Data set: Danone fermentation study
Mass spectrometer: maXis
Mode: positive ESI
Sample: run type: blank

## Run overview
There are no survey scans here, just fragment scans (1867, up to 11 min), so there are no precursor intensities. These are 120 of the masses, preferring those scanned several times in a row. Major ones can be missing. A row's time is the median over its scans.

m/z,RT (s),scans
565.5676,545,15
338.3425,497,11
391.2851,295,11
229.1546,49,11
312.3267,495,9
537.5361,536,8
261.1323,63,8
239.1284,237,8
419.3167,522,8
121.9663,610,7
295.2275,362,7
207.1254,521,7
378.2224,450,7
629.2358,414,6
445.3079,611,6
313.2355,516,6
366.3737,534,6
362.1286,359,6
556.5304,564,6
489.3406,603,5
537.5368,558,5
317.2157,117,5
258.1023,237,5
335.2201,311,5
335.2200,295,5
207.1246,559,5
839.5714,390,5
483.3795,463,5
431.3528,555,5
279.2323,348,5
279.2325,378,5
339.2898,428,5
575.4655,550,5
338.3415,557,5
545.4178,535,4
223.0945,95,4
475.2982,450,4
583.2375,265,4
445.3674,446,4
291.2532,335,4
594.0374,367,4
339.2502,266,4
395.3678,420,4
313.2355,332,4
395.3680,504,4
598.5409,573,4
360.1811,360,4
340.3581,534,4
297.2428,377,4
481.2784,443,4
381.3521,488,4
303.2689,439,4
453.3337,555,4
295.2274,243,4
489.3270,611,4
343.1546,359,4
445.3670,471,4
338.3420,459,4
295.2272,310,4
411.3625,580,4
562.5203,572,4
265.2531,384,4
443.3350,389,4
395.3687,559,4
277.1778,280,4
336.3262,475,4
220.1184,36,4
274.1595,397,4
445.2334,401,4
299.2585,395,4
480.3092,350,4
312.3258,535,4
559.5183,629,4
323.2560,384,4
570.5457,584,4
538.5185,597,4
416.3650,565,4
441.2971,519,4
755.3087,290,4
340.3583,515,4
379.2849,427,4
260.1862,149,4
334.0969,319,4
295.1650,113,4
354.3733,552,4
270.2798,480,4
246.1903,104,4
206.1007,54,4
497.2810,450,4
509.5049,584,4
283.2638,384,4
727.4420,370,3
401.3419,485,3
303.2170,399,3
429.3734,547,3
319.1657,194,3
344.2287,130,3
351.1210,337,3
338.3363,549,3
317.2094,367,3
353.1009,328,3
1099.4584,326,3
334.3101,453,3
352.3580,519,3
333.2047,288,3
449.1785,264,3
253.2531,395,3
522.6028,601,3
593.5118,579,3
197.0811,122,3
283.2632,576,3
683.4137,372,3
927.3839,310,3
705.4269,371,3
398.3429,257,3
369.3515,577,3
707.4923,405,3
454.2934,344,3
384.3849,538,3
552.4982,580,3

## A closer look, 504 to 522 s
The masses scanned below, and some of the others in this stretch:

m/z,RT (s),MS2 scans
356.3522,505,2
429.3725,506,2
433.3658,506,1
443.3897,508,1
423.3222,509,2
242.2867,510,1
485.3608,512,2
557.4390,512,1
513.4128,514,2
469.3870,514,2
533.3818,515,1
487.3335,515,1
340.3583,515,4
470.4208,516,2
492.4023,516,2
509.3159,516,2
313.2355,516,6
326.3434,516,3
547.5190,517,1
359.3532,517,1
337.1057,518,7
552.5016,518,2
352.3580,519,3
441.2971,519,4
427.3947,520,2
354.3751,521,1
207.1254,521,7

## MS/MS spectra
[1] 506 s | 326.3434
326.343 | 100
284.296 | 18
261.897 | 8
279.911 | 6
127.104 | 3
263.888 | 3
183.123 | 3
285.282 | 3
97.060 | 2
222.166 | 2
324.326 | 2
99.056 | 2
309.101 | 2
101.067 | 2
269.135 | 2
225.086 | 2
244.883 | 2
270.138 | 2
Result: Fragments with one fitting formula: 99.056 C4H7N2O+. Formula: undetermined. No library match.

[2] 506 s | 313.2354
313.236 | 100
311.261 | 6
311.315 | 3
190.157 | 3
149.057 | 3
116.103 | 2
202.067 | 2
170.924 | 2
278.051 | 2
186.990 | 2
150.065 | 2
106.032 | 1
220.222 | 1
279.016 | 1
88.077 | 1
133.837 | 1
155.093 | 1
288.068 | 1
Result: Fragments with one fitting formula: 155.093 C6H11N4O+. Formula: undetermined. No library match.

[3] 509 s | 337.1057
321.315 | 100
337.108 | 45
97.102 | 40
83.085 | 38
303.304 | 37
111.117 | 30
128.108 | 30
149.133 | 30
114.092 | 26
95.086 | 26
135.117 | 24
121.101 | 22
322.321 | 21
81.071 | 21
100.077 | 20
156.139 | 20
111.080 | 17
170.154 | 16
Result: Fragments with one fitting formula: 156.139 C9H18NO+, 149.133 C11H17+, 135.117 C10H15+, 128.108 C7H14NO+, 121.101 C9H13+, 114.092 C6H12NO+, 111.117 C8H15+, 97.102 C7H13+, 95.086 C7H11+, 83.085 C6H11+, 81.071 C6H9+. Formula: undetermined. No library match.

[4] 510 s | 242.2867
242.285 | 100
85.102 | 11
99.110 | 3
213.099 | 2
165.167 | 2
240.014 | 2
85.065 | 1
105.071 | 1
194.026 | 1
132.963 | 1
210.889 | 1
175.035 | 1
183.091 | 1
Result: Fragments with one fitting formula: 85.102 C6H13+. Formula: undetermined. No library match.

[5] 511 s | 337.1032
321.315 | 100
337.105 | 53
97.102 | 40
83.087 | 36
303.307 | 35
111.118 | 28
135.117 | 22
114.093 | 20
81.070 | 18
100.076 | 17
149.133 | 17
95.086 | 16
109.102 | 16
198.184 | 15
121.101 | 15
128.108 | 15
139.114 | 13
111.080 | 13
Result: Fragments with one fitting formula: 149.133 C11H17+, 135.117 C10H15+, 128.108 C7H14NO+, 121.101 C9H13+, 114.093 C6H12NO+, 111.118 C8H15+, 109.102 C8H13+, 97.102 C7H13+, 95.086 C7H11+, 83.087 C6H11+, 81.070 C6H9+. Formula: undetermined. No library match.

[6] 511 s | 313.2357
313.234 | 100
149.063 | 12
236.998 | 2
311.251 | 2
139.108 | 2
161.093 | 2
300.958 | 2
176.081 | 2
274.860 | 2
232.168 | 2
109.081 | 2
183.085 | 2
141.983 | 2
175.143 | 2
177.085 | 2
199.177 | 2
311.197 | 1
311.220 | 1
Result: Formula: undetermined. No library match.

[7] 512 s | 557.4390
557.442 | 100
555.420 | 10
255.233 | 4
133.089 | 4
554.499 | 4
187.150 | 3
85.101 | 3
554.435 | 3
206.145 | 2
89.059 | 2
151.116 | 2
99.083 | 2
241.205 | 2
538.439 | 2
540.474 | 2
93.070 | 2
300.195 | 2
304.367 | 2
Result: Fragments with one fitting formula: 93.070 C7H9+, 85.101 C6H13+. Formula: undetermined. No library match.

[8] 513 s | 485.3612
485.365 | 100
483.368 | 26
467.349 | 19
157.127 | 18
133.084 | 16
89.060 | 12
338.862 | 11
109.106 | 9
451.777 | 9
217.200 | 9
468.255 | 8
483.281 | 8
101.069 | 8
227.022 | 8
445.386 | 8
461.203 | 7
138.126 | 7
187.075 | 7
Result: Fragments with one fitting formula: 89.060 C4H9O2+. Formula: undetermined. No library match.

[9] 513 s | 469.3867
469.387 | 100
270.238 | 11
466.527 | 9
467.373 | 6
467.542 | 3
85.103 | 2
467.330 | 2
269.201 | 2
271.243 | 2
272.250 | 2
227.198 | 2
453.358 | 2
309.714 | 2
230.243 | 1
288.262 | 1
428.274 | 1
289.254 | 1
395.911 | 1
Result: Formula: undetermined. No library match.

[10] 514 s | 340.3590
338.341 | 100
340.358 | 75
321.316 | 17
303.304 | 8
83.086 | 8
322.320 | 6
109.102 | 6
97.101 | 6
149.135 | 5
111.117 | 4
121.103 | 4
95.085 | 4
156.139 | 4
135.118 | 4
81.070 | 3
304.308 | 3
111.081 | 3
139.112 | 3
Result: The ion is C22H46NO+.

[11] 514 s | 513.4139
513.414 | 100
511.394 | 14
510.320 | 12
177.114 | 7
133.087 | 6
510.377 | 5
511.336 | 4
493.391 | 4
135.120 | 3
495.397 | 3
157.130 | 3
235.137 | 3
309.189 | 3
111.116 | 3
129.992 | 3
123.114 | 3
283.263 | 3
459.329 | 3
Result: Fragments with one fitting formula: 133.087 C6H13O3+, 111.116 C8H15+. Formula: undetermined. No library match.

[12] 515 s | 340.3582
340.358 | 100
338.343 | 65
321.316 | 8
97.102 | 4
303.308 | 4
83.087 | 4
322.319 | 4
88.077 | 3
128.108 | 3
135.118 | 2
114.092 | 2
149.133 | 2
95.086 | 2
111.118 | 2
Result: The ion is C22H46NO+.

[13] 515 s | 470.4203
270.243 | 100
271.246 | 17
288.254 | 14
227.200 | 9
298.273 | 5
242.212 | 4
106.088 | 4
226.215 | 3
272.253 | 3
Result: [M+H]+ of C28H55NO4; a weak lead is 2-[dodecanoyl(2-hydroxyethyl)amino]ethyl dodecanoate, CCCCCCCCCCCC(=O)OCCN(CCO)C(=O)CCCCCCCCCCC or something close to it. (p = 0.67).
Assigned peaks:
- 288.254 C16H34NO3+
- 270.243 C16H32NO2+
- 242.212 C14H28NO2+
- 106.088 C4H12NO2+

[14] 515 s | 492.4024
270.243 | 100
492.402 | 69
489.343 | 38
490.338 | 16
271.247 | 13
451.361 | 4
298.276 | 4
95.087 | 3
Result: Comes out with scan 13, and the two masses fit one molecule, C28H55NO4, as [M+H]+ there and [M+Na]+ here. [M+Na]+ of C28H55NO4; a weak lead is 2-[dodecanoyl(2-hydroxyethyl)amino]ethyl dodecanoate, CCCCCCCCCCCC(=O)OCCN(CCO)C(=O)CCCCCCCCCCC or something close to it. (p = 0.62). Likely class: Fatty Acyls. This ion alone may not settle the call.
Assigned peaks:
- 492.402 C28H55NNaO4+ precursor
- 270.243 C16H32NO2+

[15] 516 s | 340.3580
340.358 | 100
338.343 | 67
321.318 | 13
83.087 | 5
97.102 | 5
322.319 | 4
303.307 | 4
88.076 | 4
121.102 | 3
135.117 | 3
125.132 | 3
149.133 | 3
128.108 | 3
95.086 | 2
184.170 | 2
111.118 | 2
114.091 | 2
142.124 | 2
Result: The ion is C22H46NO+.

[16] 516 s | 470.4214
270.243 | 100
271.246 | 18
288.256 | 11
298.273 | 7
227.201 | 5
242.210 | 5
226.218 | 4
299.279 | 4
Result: [M+H]+ of C28H55NO4; a weak lead is 2-[dodecanoyl(2-hydroxyethyl)amino]ethyl dodecanoate, CCCCCCCCCCCC(=O)OCCN(CCO)C(=O)CCCCCCCCCCC or something close to it. (p = 0.62). Likely class: Fatty Acyls. A better scan would help confirm this.
Assigned peaks:
- 288.256 C16H34NO3+
- 270.243 C16H32NO2+
- 227.201 C14H27O2+

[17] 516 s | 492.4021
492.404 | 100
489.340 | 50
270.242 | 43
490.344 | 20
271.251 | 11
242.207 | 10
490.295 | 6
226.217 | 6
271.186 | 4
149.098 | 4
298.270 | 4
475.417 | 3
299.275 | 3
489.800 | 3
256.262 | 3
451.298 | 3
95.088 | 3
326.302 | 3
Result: Appears at about the same time as scan 13, and the two masses fit one molecule, C28H55NO4, as [M+H]+ there and [M+Na]+ here. That would make the ion C28H55NNaO4+.

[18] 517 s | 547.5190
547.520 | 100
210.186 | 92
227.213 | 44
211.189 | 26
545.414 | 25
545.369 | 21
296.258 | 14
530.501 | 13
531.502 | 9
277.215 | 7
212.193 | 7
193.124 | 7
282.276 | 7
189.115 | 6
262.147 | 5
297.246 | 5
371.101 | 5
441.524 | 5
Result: Tentative formulas, best first: C35H67N2O2+, score 0.32. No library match.

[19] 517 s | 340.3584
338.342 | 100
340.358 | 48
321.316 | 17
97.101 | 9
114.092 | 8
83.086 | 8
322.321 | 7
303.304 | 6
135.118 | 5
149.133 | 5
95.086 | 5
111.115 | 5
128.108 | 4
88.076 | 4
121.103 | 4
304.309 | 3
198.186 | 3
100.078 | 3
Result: The ion is C22H46NO+.

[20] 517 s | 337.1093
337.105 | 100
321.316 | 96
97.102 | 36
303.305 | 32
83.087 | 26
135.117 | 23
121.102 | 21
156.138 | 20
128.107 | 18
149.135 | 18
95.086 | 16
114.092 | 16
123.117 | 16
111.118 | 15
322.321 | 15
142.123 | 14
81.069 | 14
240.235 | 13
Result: Fragments with one fitting formula: 135.117 C10H15+, 123.117 C9H15+, 121.102 C9H13+, 114.092 C6H12NO+, 97.102 C7H13+, 95.086 C7H11+. Formula: undetermined. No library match.

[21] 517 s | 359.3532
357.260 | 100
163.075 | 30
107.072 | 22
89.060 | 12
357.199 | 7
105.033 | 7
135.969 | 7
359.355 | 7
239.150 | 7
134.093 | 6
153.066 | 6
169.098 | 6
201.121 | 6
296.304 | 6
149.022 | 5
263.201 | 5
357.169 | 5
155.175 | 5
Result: Fragments with one fitting formula: 107.072 C4H11O3+, 89.060 C4H9O2+. Formula: undetermined. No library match.

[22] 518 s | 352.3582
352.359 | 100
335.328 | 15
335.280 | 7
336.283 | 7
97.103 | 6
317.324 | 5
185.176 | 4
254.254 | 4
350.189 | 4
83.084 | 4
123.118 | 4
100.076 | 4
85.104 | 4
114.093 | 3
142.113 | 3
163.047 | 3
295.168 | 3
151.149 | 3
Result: The ion is C23H46NO+. A better scan would help confirm this.

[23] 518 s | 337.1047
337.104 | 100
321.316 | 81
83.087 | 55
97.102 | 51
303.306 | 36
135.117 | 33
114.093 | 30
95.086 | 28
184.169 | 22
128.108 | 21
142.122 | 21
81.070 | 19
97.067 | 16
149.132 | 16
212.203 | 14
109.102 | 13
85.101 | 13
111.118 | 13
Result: Ion formula probably C18H18NaO5+. This spectrum alone may not be enough to confirm it.

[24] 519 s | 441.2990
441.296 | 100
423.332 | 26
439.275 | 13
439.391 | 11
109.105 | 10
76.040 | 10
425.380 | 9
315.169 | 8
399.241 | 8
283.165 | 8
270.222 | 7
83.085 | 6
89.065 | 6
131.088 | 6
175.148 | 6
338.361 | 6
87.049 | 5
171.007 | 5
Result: Fragments with one fitting formula: 76.040 C2H6NO2+. Formula: undetermined. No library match.

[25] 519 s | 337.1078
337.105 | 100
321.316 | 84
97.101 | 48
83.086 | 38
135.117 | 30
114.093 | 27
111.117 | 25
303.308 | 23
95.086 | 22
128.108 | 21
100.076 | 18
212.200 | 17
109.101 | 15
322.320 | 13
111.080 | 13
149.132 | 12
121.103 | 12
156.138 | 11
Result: Fragments with one fitting formula: 135.117 C10H15+, 111.117 C8H15+, 109.101 C8H13+, 97.101 C7H13+, 95.086 C7H11+, 83.086 C6H11+. Formula: undetermined. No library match.

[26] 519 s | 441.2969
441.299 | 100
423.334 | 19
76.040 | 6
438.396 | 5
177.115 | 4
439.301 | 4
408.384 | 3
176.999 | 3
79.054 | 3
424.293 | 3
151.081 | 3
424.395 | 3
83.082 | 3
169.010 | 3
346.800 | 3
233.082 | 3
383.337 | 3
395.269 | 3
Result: The ion is C26H42NaO4+. This ion alone may not settle the call.

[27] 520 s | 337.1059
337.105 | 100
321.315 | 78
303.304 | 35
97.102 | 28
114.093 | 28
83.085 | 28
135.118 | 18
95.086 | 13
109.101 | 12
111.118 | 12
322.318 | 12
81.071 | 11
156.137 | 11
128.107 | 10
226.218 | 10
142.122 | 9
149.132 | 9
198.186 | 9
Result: Fragments with one fitting formula: 149.132 C11H17+, 135.118 C10H15+, 114.093 C6H12NO+, 111.118 C8H15+, 109.101 C8H13+, 97.102 C7H13+, 95.086 C7H11+, 83.085 C6H11+, 81.071 C6H9+. Formula: undetermined. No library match.

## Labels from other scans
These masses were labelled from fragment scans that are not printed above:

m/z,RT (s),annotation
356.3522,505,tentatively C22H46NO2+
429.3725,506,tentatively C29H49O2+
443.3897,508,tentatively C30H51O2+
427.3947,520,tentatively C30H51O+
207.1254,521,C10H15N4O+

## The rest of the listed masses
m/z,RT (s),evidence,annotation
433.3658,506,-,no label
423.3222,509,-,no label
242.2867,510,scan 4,no label
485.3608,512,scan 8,no label
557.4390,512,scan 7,no label
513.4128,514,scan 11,no label
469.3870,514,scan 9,no label
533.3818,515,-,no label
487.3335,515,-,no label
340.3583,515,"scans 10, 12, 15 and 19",probably C22H46NO+
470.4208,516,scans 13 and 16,"tentatively 2-[dodecanoyl(2-hydroxyethyl)amino]ethyl dodecanoate or an isomer, C28H55NO4 [M+H]+, usually a lab contaminant"
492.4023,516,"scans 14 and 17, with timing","probably [M+Na]+ of the molecule that gives 470.4208 (C28H55NO4), usually a lab contaminant"
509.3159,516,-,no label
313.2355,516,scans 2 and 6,no label
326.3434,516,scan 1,no label
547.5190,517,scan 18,no label
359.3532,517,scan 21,no label
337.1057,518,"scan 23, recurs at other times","tentatively C18H18NaO5+ (perhaps background, or a peak's tail)"
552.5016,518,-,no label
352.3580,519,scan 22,probably C23H46NO+
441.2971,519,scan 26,probably C26H42NaO4+
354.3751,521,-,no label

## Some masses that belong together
- At 516 s, 2 masses probably come from one molecule, tentatively 2-[dodecanoyl(2-hydroxyethyl)amino]ethyl dodecanoate or an isomer (C28H55NO4), usually a lab contaminant: 470.4208 [M+H]+ and 492.4023 [M+Na]+.